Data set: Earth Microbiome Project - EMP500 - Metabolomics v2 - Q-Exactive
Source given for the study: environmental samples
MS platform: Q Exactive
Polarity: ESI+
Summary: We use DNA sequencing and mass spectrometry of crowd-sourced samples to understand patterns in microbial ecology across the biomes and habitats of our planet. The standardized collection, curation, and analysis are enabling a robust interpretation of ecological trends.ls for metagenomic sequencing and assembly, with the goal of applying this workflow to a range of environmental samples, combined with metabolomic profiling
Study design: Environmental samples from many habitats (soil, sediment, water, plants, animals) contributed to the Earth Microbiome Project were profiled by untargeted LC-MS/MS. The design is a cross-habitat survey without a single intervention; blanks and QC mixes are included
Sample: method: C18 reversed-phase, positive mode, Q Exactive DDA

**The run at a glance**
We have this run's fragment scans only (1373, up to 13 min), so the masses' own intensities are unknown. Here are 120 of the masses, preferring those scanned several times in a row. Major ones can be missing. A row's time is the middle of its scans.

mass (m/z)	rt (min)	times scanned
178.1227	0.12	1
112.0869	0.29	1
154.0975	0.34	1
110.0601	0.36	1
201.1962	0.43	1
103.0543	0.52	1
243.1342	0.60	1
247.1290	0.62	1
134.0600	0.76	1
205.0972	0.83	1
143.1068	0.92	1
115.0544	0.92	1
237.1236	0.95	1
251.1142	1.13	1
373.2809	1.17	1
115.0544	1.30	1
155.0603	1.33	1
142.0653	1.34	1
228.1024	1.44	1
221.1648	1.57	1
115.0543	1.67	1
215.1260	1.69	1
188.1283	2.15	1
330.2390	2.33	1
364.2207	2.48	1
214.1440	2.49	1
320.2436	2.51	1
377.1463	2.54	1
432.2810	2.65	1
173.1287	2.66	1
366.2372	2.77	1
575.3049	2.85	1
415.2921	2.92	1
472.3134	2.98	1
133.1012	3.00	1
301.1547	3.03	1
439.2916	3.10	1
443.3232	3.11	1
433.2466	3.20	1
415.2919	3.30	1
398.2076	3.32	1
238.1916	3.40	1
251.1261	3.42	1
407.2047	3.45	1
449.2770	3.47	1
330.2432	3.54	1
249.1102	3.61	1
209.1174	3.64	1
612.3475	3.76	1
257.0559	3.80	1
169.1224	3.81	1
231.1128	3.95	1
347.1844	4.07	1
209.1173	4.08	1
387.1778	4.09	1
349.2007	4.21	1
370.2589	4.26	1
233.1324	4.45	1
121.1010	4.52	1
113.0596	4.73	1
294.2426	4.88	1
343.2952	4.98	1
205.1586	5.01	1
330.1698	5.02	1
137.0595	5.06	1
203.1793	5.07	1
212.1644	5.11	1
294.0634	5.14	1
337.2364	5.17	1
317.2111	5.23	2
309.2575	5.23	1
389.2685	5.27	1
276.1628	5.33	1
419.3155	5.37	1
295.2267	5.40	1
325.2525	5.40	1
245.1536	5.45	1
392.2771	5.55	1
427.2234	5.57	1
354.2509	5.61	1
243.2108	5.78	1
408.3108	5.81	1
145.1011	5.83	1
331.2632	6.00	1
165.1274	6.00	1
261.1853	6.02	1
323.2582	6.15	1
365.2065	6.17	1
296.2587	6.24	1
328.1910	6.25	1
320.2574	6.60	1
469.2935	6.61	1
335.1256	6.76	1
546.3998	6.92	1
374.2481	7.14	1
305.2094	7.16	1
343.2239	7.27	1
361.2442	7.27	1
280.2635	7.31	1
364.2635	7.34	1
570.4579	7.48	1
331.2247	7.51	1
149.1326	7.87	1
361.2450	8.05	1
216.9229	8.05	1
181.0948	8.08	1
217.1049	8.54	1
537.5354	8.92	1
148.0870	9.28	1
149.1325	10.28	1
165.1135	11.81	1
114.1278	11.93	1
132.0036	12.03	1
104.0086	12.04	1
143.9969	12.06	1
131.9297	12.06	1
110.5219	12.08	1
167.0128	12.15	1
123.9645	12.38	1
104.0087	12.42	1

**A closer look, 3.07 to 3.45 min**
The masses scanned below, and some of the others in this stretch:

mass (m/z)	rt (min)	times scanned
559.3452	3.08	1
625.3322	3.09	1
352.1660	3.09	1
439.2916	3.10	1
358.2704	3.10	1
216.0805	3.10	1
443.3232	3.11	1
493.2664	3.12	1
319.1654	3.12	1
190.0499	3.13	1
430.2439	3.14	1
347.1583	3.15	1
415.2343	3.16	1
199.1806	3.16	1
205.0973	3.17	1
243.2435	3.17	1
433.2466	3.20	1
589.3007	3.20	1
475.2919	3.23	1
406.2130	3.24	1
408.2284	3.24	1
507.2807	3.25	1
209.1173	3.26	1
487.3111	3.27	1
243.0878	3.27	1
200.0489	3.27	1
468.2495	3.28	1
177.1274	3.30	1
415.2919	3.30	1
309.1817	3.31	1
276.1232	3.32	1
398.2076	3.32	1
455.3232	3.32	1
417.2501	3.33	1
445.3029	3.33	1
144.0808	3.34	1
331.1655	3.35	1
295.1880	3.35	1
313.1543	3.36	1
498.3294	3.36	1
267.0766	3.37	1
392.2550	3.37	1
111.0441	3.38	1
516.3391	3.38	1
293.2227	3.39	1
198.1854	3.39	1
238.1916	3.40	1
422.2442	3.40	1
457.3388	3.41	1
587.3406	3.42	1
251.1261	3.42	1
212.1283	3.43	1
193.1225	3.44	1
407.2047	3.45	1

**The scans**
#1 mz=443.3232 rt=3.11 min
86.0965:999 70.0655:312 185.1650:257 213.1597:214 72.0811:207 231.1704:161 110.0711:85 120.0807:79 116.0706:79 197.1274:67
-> Ion C22H43N4O5+, likely [M+H]+ of C22H42N4O5; structure open. Confidence 0.97. Class: Polypeptides.
Annotated peaks: 231.1704: C11H23N2O3+; 213.1597: C11H21N2O2+; 185.1650: C10H21N2O+; 120.0807: C8H10N+; 116.0706: C5H10NO2+; 110.0711: C5H8N3+; 86.0965: C5H12N+; 72.0811: C4H10N+; 70.0655: C4H8N+

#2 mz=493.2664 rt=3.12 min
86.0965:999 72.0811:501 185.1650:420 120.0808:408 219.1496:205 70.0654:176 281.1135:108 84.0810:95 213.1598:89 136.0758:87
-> Ion C24H37N4O7+, likely [M+H]+ of C24H36N4O7; structure open. Confidence 0.99. Class: Polypeptides.
Annotated peaks: 281.1135: C13H17N2O5+; 219.1496: C13H19N2O+; 213.1598: C11H21N2O2+; 185.1650: C10H21N2O+; 136.0758: C8H10NO+; 120.0808: C8H10N+; 86.0965: C5H12N+; 84.0810: C5H10N+; 72.0811: C4H10N+; 70.0654: C4H8N+
Chance of each structure for C24H36N4O7 [M+H]+: CC(C)CC(NC(=O)C(N)C(C)C)C(=O)NC(CC(=O)O)C(=O)NC(Cc1ccccc1)C(=O)O (in silico) 15%; not listed 85%

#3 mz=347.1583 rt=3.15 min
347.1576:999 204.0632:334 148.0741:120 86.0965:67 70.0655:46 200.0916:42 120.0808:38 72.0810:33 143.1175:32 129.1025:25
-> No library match. Formula: undetermined. Fragments with one fitting formula: 143.1175 C7H15N2O+, 129.1025 C6H13N2O+, 120.0808 C8H10N+, 86.0965 C5H12N+, 72.0810 C4H10N+, 70.0655 C4H8N+. Possible markers: 86.0965 (leucine or isoleucine immonium).

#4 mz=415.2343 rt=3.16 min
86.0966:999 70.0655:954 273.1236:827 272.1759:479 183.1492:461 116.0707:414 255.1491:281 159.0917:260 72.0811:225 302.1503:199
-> Ion C22H31N4O4+, likely [M+H]+ of C22H30N4O4; structure open. Confidence 0.94.
Annotated peaks: 302.1503: C16H20N3O3+ (C6H11NO lost); 273.1236: C15H17N2O3+ (C7H14N2O lost); 272.1759: C16H22N3O+ (C6H9NO3 lost); 255.1491: C16H19N2O+ (C6H12N2O3 lost); 183.1492: C10H19N2O+; 159.0917: C10H11N2+; 116.0707: C5H10NO2+; 86.0966: C5H12N+; 72.0811: C4H10N+; 70.0655: C4H8N+
Chance of each structure for C22H30N4O4 [M+H]+: CCC(C)C(NC(=O)C1CCCN1)C(=O)NC(Cc1c[nH]c2ccccc12)C(=O)O 10%; not listed 90%

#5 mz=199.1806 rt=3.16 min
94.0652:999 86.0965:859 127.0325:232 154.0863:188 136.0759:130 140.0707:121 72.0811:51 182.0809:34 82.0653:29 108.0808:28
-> Ion formula probably C11H23N2O+. Confidence 0.84.
Annotated peaks: 94.0652: C6H8N+; 86.0965: C5H12N+ (C6H11NO lost); 72.0811: C4H10N+ (C7H13NO lost)

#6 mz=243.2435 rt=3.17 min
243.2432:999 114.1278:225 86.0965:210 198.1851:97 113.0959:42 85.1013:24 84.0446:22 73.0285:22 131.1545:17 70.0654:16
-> Ion C14H31N2O+, likely [M+H]+ of C14H30N2O; structure open. Confidence 0.92.
Annotated peaks: 243.2432: C14H31N2O+ (precursor); 198.1851: C12H24NO+ (C2H7N lost); 131.1545: C7H19N2+ (C7H12O lost); 114.1278: C7H16N+ (C7H15NO lost); 113.0959: C7H13O+ (C7H18N2 lost); 86.0965: C5H12N+ (C9H19NO lost); 85.1013: C6H13+ (C8H18N2O lost); 84.0446: C4H6NO+; 70.0654: C4H8N+ (C10H23NO lost)

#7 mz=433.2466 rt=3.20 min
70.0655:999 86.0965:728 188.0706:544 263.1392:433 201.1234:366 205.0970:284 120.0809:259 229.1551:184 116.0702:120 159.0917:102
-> Ion formula probably C22H33N4O5+. This scan alone may not settle the call. Confidence 0.67.
Annotated peaks: 263.1392: C14H19N2O3+ (C8H14N2O2 lost); 229.1551: C11H21N2O3+; 205.0970: C11H13N2O2+; 201.1234: C9H17N2O3+; 188.0706: C11H10NO2+; 159.0917: C10H11N2+; 120.0809: C8H10N+; 116.0702: C5H10NO2+; 86.0965: C5H12N+; 70.0655: C4H8N+

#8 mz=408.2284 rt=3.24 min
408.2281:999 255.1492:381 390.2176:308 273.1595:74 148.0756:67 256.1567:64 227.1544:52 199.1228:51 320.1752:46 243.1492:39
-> Ion C24H30N3O3+, likely [M+H]+ of C24H29N3O3; structure open. Confidence 0.77.
Annotated peaks: 408.2281: C24H30N3O3+ (precursor); 390.2176: C24H28N3O2+ (H2O lost); 320.1752: C20H22N3O+ (C4H8O2 lost); 273.1595: C16H21N2O2+ (C8H9NO lost); 256.1567: C16H20N2O+•; 255.1492: C16H19N2O+ (C8H11NO2 lost); 243.1492: C15H19N2O+ (C9H11NO2 lost); 227.1544: C15H19N2+ (C9H11NO3 lost); 199.1228: C13H15N2+; 148.0756: C9H10NO+

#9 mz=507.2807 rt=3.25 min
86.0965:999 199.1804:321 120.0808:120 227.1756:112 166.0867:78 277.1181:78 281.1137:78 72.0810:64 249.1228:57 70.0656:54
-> Ion C25H39N4O7+, likely [M+H]+ of C25H38N4O7; structure open. Confidence 0.96. Class: Polypeptides.
Annotated peaks: 281.1137: C13H17N2O5+; 277.1181: C14H17N2O4+; 249.1228: C13H17N2O3+; 227.1756: C12H23N2O2+; 199.1804: C11H23N2O+; 166.0867: C9H12NO2+; 120.0808: C8H10N+; 86.0965: C5H12N+; 72.0810: C4H10N+; 70.0656: C4H8N+

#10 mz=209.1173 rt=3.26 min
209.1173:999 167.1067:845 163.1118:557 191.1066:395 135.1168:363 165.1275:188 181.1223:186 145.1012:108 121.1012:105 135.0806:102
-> Composition C12H17O3+; not identified further. Confidence 0.99.
Annotated peaks: 209.1173: C12H17O3+ (precursor); 191.1066: C12H15O2+ (H2O lost); 181.1223: C11H17O2+ (CO lost); 167.1067: C10H15O2+ (C2H2O lost); 165.1275: C11H17O+ (CO2 lost); 163.1118: C11H15O+ (CH2O2 lost); 145.1012: C11H13+ (CH2O2 + H2O lost); 135.1168: C10H15+ (C2H2O3 lost); 135.0806: C9H11O+ (C3H6O2 lost); 121.1012: C9H13+ (C3H4O3 lost)

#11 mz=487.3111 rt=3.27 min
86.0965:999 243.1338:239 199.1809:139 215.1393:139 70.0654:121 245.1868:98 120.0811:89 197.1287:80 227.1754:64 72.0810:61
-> Composition C23H43N4O7+; not identified further. Confidence 0.97.
Annotated peaks: 245.1868: C12H25N2O3+; 243.1338: C11H19N2O4+; 227.1754: C12H23N2O2+; 215.1393: C10H19N2O3+; 199.1809: C11H23N2O+; 197.1287: C10H17N2O2+; 120.0811: C8H10N+; 86.0965: C5H12N+; 72.0810: C4H10N+; 70.0654: C4H8N+

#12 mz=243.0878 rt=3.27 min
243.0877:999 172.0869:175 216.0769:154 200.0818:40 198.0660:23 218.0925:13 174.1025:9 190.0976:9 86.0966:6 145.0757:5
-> Neutral formula C12H10N4O2 ([M+H]+); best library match lumichrome, SMILES Cc1cc2nc3nc(O)nc(O)c3nc2cc1C. No standard was run, so an isomer is possible. Belongs to Organoheterocyclic compounds > Pteridines and derivatives.
Annotated peaks: 243.0877: C12H11N4O2+ (precursor); 216.0769: C11H10N3O2+ (HCN lost); 200.0818: C11H10N3O+ (HNCO lost); 198.0660: C11H8N3O+ (CH3NO lost); 172.0869: C10H10N3+ (C2HNO2 lost)

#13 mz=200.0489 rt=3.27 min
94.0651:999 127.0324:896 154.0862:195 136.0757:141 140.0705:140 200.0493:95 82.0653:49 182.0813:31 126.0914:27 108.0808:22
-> Best formula C7H9N3O2S as [M+H]+; not identified further.
Annotated peaks: 200.0493: C7H10N3O2S+ (precursor); 140.0705: C7H10NO2+ (N2S lost); 127.0324: C5H7N2S+ (C2H3NO2 lost); 94.0651: C6H8N+ (CH2N2O2S lost); 82.0653: C5H8N+ (C2H2N2O2S lost)

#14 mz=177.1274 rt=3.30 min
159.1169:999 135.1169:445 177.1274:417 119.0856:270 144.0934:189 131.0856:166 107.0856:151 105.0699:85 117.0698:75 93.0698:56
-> Composition C12H17O+; not identified further. Confidence 1.00.
Annotated peaks: 177.1274: C12H17O+ (precursor); 159.1169: C12H15+ (H2O lost); 144.0934: C11H12+•; 135.1169: C10H15+ (C2H2O lost); 131.0856: C10H11+ (C2H6O lost); 119.0856: C9H11+ (C3H6O lost); 117.0698: C9H9+ (C3H8O lost); 107.0856: C8H11+ (C4H6O lost); 105.0699: C8H9+ (C4H8O lost); 93.0698: C7H9+ (C5H8O lost)

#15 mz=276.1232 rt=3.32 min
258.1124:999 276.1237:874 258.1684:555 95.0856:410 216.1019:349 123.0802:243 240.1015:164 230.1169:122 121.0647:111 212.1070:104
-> Composition C15H18NO4+; not identified further. Confidence 0.99.
Annotated peaks: 276.1237: C15H18NO4+ (precursor); 258.1124: C15H16NO3+ (H2O lost); 240.1015: C15H14NO2+ (2 H2O lost); 230.1169: C14H16NO2+ (CH2O2 lost); 216.1019: C13H14NO2+ (C2H4O2 lost); 212.1070: C14H14NO+ (CH2O2 + H2O lost); 123.0802: C8H11O+ (C7H7NO3 lost); 121.0647: C8H9O+ (C7H9NO3 lost); 95.0856: C7H11+ (C8H7NO4 lost)

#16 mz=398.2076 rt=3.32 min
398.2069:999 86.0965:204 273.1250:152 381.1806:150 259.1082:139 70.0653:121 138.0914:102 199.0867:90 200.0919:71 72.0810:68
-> Ion C22H28N3O4+, likely [M+H]+ of C22H27N3O4; structure open. Confidence 0.73.
Annotated peaks: 398.2069: C22H28N3O4+ (precursor); 381.1806: C22H25N2O4+ (NH3 lost); 259.1082: C14H15N2O3+ (C8H13NO lost); 200.0919: C9H14NO4+ (C13H14N2 lost); 199.0867: C12H11N2O+ (C10H17NO3 lost); 138.0914: C8H12NO+; 86.0965: C5H12N+; 72.0810: C4H10N+; 70.0653: C4H8N+

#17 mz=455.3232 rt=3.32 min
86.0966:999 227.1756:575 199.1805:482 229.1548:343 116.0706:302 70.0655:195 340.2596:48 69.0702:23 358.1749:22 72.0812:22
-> Ion C23H43N4O5+, likely [M+H]+ of C23H42N4O5; structure open. Confidence 1.00. Class: Polypeptides.
Annotated peaks: 340.2596: C18H34N3O3+ (C5H9NO2 lost); 229.1548: C11H21N2O3+; 227.1756: C12H23N2O2+; 199.1805: C11H23N2O+; 116.0706: C5H10NO2+; 86.0966: C5H12N+; 70.0655: C4H8N+

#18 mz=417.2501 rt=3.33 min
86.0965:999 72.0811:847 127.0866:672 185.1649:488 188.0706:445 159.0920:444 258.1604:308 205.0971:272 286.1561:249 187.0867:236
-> Tentatively CC(C)CC(NC(=O)C(N)C(C)C)C(=O)NC(Cc1c[nH]c2ccccc12)C(=O)O or a related isomer (C22H32N4O4, [M+H]+). Confidence 0.52. Class: Polypeptides.
Annotated peaks: 258.1604: C15H20N3O+ (C7H13NO3 lost); 205.0971: C11H13N2O2+; 188.0706: C11H10NO2+; 187.0867: C11H11N2O+; 185.1649: C10H21N2O+; 159.0920: C10H11N2+; 127.0866: C6H11N2O+; 86.0965: C5H12N+; 72.0811: C4H10N+
Chance of each structure for C22H32N4O4 [M+H]+: CC(C)CC(NC(=O)C(N)C(C)C)C(=O)NC(Cc1c[nH]c2ccccc12)C(=O)O 14%; CCC(C)C(NC(=O)C(N)C(C)C)C(=O)NC(Cc1c[nH]c2ccccc12)C(=O)O 5%; not listed 81%

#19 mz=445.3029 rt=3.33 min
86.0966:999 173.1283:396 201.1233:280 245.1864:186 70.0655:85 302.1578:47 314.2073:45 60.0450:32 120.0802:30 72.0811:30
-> Ion C21H41N4O6+, likely [M+H]+ of C21H40N4O6; structure open. Confidence 0.98.
Annotated peaks: 314.2073: C15H28N3O4+ (C6H13NO2 lost); 245.1864: C12H25N2O3+; 201.1233: C9H17N2O3+; 173.1283: C8H17N2O2+; 86.0966: C5H12N+; 70.0655: C4H8N+

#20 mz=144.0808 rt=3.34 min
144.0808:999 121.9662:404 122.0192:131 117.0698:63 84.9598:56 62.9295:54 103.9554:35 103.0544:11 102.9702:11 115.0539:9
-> Composition C10H10N+; not identified further. Another ion of the same compound would help confirm this.

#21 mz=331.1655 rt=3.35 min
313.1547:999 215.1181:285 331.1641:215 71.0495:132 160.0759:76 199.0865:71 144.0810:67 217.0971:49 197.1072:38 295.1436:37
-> Ion C18H23N2O4+, likely [M+H]+ of C18H22N2O4; structure open. Confidence 0.82.
Annotated peaks: 331.1641: C18H23N2O4+ (precursor); 313.1547: C18H21N2O3+ (H2O lost); 217.0971: C12H13N2O2+ (C6H10O2 lost); 215.1181: C13H15N2O+ (C5H8O3 lost); 199.0865: C12H11N2O+ (C6H12O3 lost); 160.0759: C10H10NO+ (C8H13NO3 lost); 144.0810: C10H10N+ (C8H13NO4 lost); 71.0495: C4H7O+

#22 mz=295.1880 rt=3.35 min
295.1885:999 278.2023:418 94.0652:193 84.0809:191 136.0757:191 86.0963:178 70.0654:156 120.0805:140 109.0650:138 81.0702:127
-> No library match. Formula: undetermined. Fragments with one fitting formula: 120.0805 C8H10N+, 94.0652 C6H8N+, 86.0963 C5H12N+, 84.0809 C5H10N+, 81.0702 C6H9+, 70.0654 C4H8N+. Possible markers: 120.0805 (phenylalanine immonium), 86.0963 (leucine or isoleucine immonium), 84.0809 (lysine or pipecolate immonium).

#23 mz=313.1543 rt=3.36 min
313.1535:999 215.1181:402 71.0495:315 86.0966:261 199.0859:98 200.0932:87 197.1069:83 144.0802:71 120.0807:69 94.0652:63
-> Appears at about the same time as scan 21, and the two masses fit one molecule, C18H22N2O4, as [M+H]+ there and [M+H-H2O]+ here. The ion is then C18H21N2O3+.
Annotated peaks: 313.1535: C18H21N2O3+ (precursor); 215.1181: C13H15N2O+ (C5H6O2 lost); 199.0859: C12H11N2O+ (C6H10O2 lost); 197.1069: C13H13N2+ (C5H8O3 lost); 144.0802: C10H10N+ (C8H11NO3 lost); 120.0807: C8H10N+ (C10H11NO3 lost); 94.0652: C6H8N+; 86.0966: C5H12N+; 71.0495: C4H7O+

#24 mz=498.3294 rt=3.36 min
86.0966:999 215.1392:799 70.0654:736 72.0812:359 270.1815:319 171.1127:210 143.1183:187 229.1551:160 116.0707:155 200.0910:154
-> Ion formula probably C24H44N5O6+. Confidence 0.59.
Annotated peaks: 270.1815: C13H24N3O3+; 229.1551: C11H21N2O3+; 215.1392: C10H19N2O3+; 200.0910: C9H14NO4+; 171.1127: C8H15N2O2+; 143.1183: C7H15N2O+; 116.0707: C5H10NO2+; 86.0966: C5H12N+; 72.0812: C4H10N+; 70.0654: C4H8N+

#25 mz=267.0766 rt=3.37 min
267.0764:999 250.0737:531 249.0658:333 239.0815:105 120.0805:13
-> Ion C15H11N2O3+, likely [M+H]+ of C15H10N2O3; structure open. Confidence 0.97.
Annotated peaks: 267.0764: C15H11N2O3+ (precursor); 250.0737: C15H10N2O2+•; 249.0658: C15H9N2O2+ (H2O lost); 239.0815: C14H11N2O2+ (CO lost)
Chance of each structure for C15H10N2O3 [M+H]+: COc1ccc2c3cc[n+]([O-])c4ccc(=O)n(c2c1)c34 4%; 2,12-dihydroxybenzimidazolo[2,1-a]isoquinolin-3-one, O=c1cc2ccn3c4ccccc4n(O)c3c-2cc1O 4%; [O-][n+]1c2c(O)cccc2cc2c1c1ccccc1n2O (in silico) 3%; not listed 89%

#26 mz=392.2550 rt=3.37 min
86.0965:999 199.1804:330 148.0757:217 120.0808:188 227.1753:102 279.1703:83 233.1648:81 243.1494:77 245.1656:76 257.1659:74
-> Ion C21H34N3O4+, likely [M+H]+ of C21H33N3O4; structure open. Confidence 0.96. Class: Polypeptides.
Annotated peaks: 279.1703: C15H23N2O3+ (C6H11NO lost); 257.1659: C16H21N2O+ (C5H13NO3 lost); 245.1656: C15H21N2O+ (C6H13NO3 lost); 243.1494: C15H19N2O+ (C6H15NO3 lost); 233.1648: C14H21N2O+ (C7H13NO3 lost); 227.1753: C12H23N2O2+ (C9H11NO2 lost); 199.1804: C11H23N2O+ (C10H11NO3 lost); 148.0757: C9H10NO+; 120.0808: C8H10N+; 86.0965: C5H12N+
Chance of each structure for C21H33N3O4 [M+H]+: Leu-Leu-Phe, CC(C)CC(N)C(=O)NC(CC(C)C)C(=O)NC(Cc1ccccc1)C(=O)O 14%; Ile-Leu-Phe, CCC(C)C(N)C(=O)NC(CC(C)C)C(=O)NC(Cc1ccccc1)C(=O)O 5%; Ile-Ile-Phe, CCC(C)C(N)C(=O)NC(C(=O)NC(Cc1ccccc1)C(=O)O)C(C)CC 4%; Leu-Ile-Phe, CCC(C)C(NC(=O)C(N)CC(C)C)C(=O)NC(Cc1ccccc1)C(=O)O 3%; not listed 74%

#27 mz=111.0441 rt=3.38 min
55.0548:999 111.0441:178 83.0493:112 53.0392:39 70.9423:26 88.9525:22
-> Composition C6H7O2+; not identified further. Confidence 0.99.
Annotated peaks: 111.0441: C6H7O2+ (precursor); 83.0493: C5H7O+ (CO lost); 55.0548: C4H7+ (C2O2 lost)
Chance of each structure for C6H6O2 [M+H]+: Hydroquinone, Oc1ccc(O)cc1 17%; not listed 83%

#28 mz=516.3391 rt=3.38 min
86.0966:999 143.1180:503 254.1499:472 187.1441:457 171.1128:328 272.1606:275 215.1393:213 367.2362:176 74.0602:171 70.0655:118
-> Ion C24H46N5O7+, likely [M+H]+ of C24H45N5O7; structure open. Confidence 0.85.
Annotated peaks: 272.1606: C12H22N3O4+; 254.1499: C12H20N3O3+; 215.1393: C10H19N2O3+; 187.1441: C9H19N2O2+; 171.1128: C8H15N2O2+; 143.1180: C7H15N2O+; 86.0966: C5H12N+; 74.0602: C3H8NO+; 70.0655: C4H8N+

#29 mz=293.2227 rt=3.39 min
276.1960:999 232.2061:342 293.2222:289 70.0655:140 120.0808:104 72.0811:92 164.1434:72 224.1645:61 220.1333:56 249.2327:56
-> Ion C17H29N2O2+, likely [M+H]+ of C17H28N2O2; structure open. Confidence 0.83.
Annotated peaks: 293.2222: C17H29N2O2+ (precursor); 276.1960: C17H26NO2+ (NH3 lost); 249.2327: C16H29N2+ (CO2 lost); 232.2061: C16H26N+ (CH3NO2 lost); 224.1645: C13H22NO2+ (C4H7N lost); 220.1333: C13H18NO2+ (C4H11N lost); 164.1434: C11H18N+ (C6H11NO2 lost); 120.0808: C8H10N+ (C9H19NO2 lost); 72.0811: C4H10N+; 70.0655: C4H8N+

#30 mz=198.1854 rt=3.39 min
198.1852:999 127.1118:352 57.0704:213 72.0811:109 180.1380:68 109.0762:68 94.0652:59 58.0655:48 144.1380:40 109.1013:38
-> Composition C12H24NO+; not identified further. Confidence 0.98.
Annotated peaks: 198.1852: C12H24NO+ (precursor); 144.1380: C8H18NO+ (C4H6 lost); 127.1118: C8H15O+ (C4H9N lost); 109.1013: C8H13+ (C4H11NO lost); 94.0652: C6H8N+; 72.0811: C4H10N+ (C8H14O lost); 58.0655: C3H8N+ (C9H16O lost); 57.0704: C4H9+ (C8H15NO lost)
Chance of each structure for C12H25NO2 [M+H-H2O]+: N-(3-hydroxybutyl)octanamide, CCCCCCCC(=O)NCCC(C)O 10%; N-(3-hydroxy-2-methylpropyl)octanamide, CCCCCCCC(=O)NCC(C)CO 5%; (2-amino-2-methylpropyl) octanoate, CCCCCCCC(=O)OCC(C)(C)N 3%; not listed 82%

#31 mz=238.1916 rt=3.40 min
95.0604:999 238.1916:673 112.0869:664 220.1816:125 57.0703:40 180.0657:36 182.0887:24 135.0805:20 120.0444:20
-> Ion C13H24N3O+, likely [M+H]+ of C13H23N3O; structure open. Confidence 0.98. Class: Fatty Acyls.
Annotated peaks: 238.1916: C13H24N3O+ (precursor); 220.1816: C13H22N3+ (H2O lost); 112.0869: C5H10N3+ (C8H14O lost); 95.0604: C5H7N2+ (C8H17NO lost); 57.0703: C4H9+ (C9H15N3O lost)

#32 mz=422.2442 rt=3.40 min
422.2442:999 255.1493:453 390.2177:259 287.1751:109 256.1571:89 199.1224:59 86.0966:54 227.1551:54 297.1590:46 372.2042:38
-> Ion C25H32N3O3+, likely [M+H]+ of C25H31N3O3; structure open. Confidence 0.87.
Annotated peaks: 422.2442: C25H32N3O3+ (precursor); 390.2177: C24H28N3O2+ (CH4O lost); 297.1590: C18H21N2O2+ (C7H11NO lost); 287.1751: C17H23N2O2+ (C8H9NO lost); 256.1571: C16H20N2O+•; 255.1493: C16H19N2O+ (C9H13NO2 lost); 227.1551: C15H19N2+ (C10H13NO3 lost); 199.1224: C13H15N2+; 86.0966: C5H12N+

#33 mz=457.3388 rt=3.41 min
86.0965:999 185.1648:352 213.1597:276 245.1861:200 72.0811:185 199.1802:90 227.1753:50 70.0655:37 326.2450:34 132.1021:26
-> Ion C23H45N4O5+, likely [M+H]+ of C23H44N4O5; structure open. Confidence 1.00.
Annotated peaks: 245.1861: C12H25N2O3+; 227.1753: C12H23N2O2+; 213.1597: C11H21N2O2+; 199.1802: C11H23N2O+; 185.1648: C10H21N2O+; 86.0965: C5H12N+; 72.0811: C4H10N+

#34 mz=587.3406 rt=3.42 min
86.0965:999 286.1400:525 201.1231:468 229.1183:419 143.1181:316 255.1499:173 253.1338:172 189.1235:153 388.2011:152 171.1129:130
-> Ion formula probably C26H47N6O9+. Confidence 0.64.
Annotated peaks: 286.1400: C12H20N3O5+; 255.1499: C16H19N2O+; 253.1338: C16H17N2O+; 229.1183: C10H17N2O4+; 201.1231: C9H17N2O3+; 189.1235: C8H17N2O3+; 171.1129: C8H15N2O2+; 143.1181: C7H15N2O+; 86.0965: C5H12N+

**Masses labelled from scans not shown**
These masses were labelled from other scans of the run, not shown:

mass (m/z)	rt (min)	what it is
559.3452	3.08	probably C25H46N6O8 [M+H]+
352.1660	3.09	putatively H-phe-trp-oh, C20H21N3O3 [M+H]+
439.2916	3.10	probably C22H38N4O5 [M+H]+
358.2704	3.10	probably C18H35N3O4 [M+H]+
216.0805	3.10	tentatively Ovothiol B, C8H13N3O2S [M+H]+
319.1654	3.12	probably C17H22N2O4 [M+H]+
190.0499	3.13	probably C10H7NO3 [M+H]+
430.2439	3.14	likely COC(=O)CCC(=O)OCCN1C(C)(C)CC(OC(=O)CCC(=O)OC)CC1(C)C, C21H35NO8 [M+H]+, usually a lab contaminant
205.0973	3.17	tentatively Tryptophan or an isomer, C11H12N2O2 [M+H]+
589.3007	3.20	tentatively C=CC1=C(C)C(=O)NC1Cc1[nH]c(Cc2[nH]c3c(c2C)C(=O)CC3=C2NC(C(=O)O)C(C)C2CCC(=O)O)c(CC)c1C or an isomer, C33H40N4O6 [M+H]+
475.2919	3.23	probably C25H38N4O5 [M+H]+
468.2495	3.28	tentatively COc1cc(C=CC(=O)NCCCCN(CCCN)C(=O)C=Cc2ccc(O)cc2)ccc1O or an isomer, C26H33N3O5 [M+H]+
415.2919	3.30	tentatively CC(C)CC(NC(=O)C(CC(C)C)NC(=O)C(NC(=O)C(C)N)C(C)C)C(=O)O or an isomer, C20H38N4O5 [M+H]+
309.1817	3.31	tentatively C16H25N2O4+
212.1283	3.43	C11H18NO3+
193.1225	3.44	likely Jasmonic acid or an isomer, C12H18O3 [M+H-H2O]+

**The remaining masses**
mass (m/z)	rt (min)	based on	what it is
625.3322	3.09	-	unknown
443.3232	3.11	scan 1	probably C22H42N4O5 [M+H]+
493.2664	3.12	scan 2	probably C24H36N4O7 [M+H]+
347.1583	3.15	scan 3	unknown
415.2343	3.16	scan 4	probably C22H30N4O4 [M+H]+
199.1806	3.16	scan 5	tentatively C11H23N2O+
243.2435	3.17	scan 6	probably C14H30N2O [M+H]+
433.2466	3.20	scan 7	tentatively C22H33N4O5+
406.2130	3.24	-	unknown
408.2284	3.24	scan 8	probably C24H29N3O3 [M+H]+
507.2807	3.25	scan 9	probably C25H38N4O7 [M+H]+
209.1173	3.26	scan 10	C12H17O3+
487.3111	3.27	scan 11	C23H43N4O7+
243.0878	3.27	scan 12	putatively lumichrome, C12H10N4O2 [M+H]+
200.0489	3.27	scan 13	probably C7H9N3O2S [M+H]+
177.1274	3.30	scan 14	C12H17O+
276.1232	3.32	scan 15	C15H18NO4+
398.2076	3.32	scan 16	probably C22H27N3O4 [M+H]+
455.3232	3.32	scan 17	probably C23H42N4O5 [M+H]+
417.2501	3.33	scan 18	tentatively CC(C)CC(NC(=O)C(N)C(C)C)C(=O)NC(Cc1c[nH]c2ccccc12)C(=O)O or an isomer, C22H32N4O4 [M+H]+
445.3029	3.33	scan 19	probably C21H40N4O6 [M+H]+
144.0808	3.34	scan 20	probably C10H10N+
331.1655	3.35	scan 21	probably C18H22N2O4 [M+H]+
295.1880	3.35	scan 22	unknown
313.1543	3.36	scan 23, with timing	probably [M+H-H2O]+ of the molecule that gives 331.1655 (C18H22N2O4)
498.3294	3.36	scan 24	tentatively C24H44N5O6+
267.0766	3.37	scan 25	probably C15H10N2O3 [M+H]+
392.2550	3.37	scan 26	probably C21H33N3O4 [M+H]+
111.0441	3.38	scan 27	C6H7O2+
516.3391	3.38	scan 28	probably C24H45N5O7 [M+H]+
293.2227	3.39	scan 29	probably C17H28N2O2 [M+H]+
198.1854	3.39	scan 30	C12H24NO+
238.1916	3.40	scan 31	probably C13H23N3O [M+H]+
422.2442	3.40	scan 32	probably C25H31N3O3 [M+H]+
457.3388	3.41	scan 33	probably C23H44N4O5 [M+H]+
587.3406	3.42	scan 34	tentatively C26H47N6O9+
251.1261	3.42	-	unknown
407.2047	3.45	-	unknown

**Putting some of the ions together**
- At 3.35 min, 2 masses probably come from one molecule, C18H22N2O4: 331.1655 [M+H]+ and 313.1543 [M+H-H2O]+.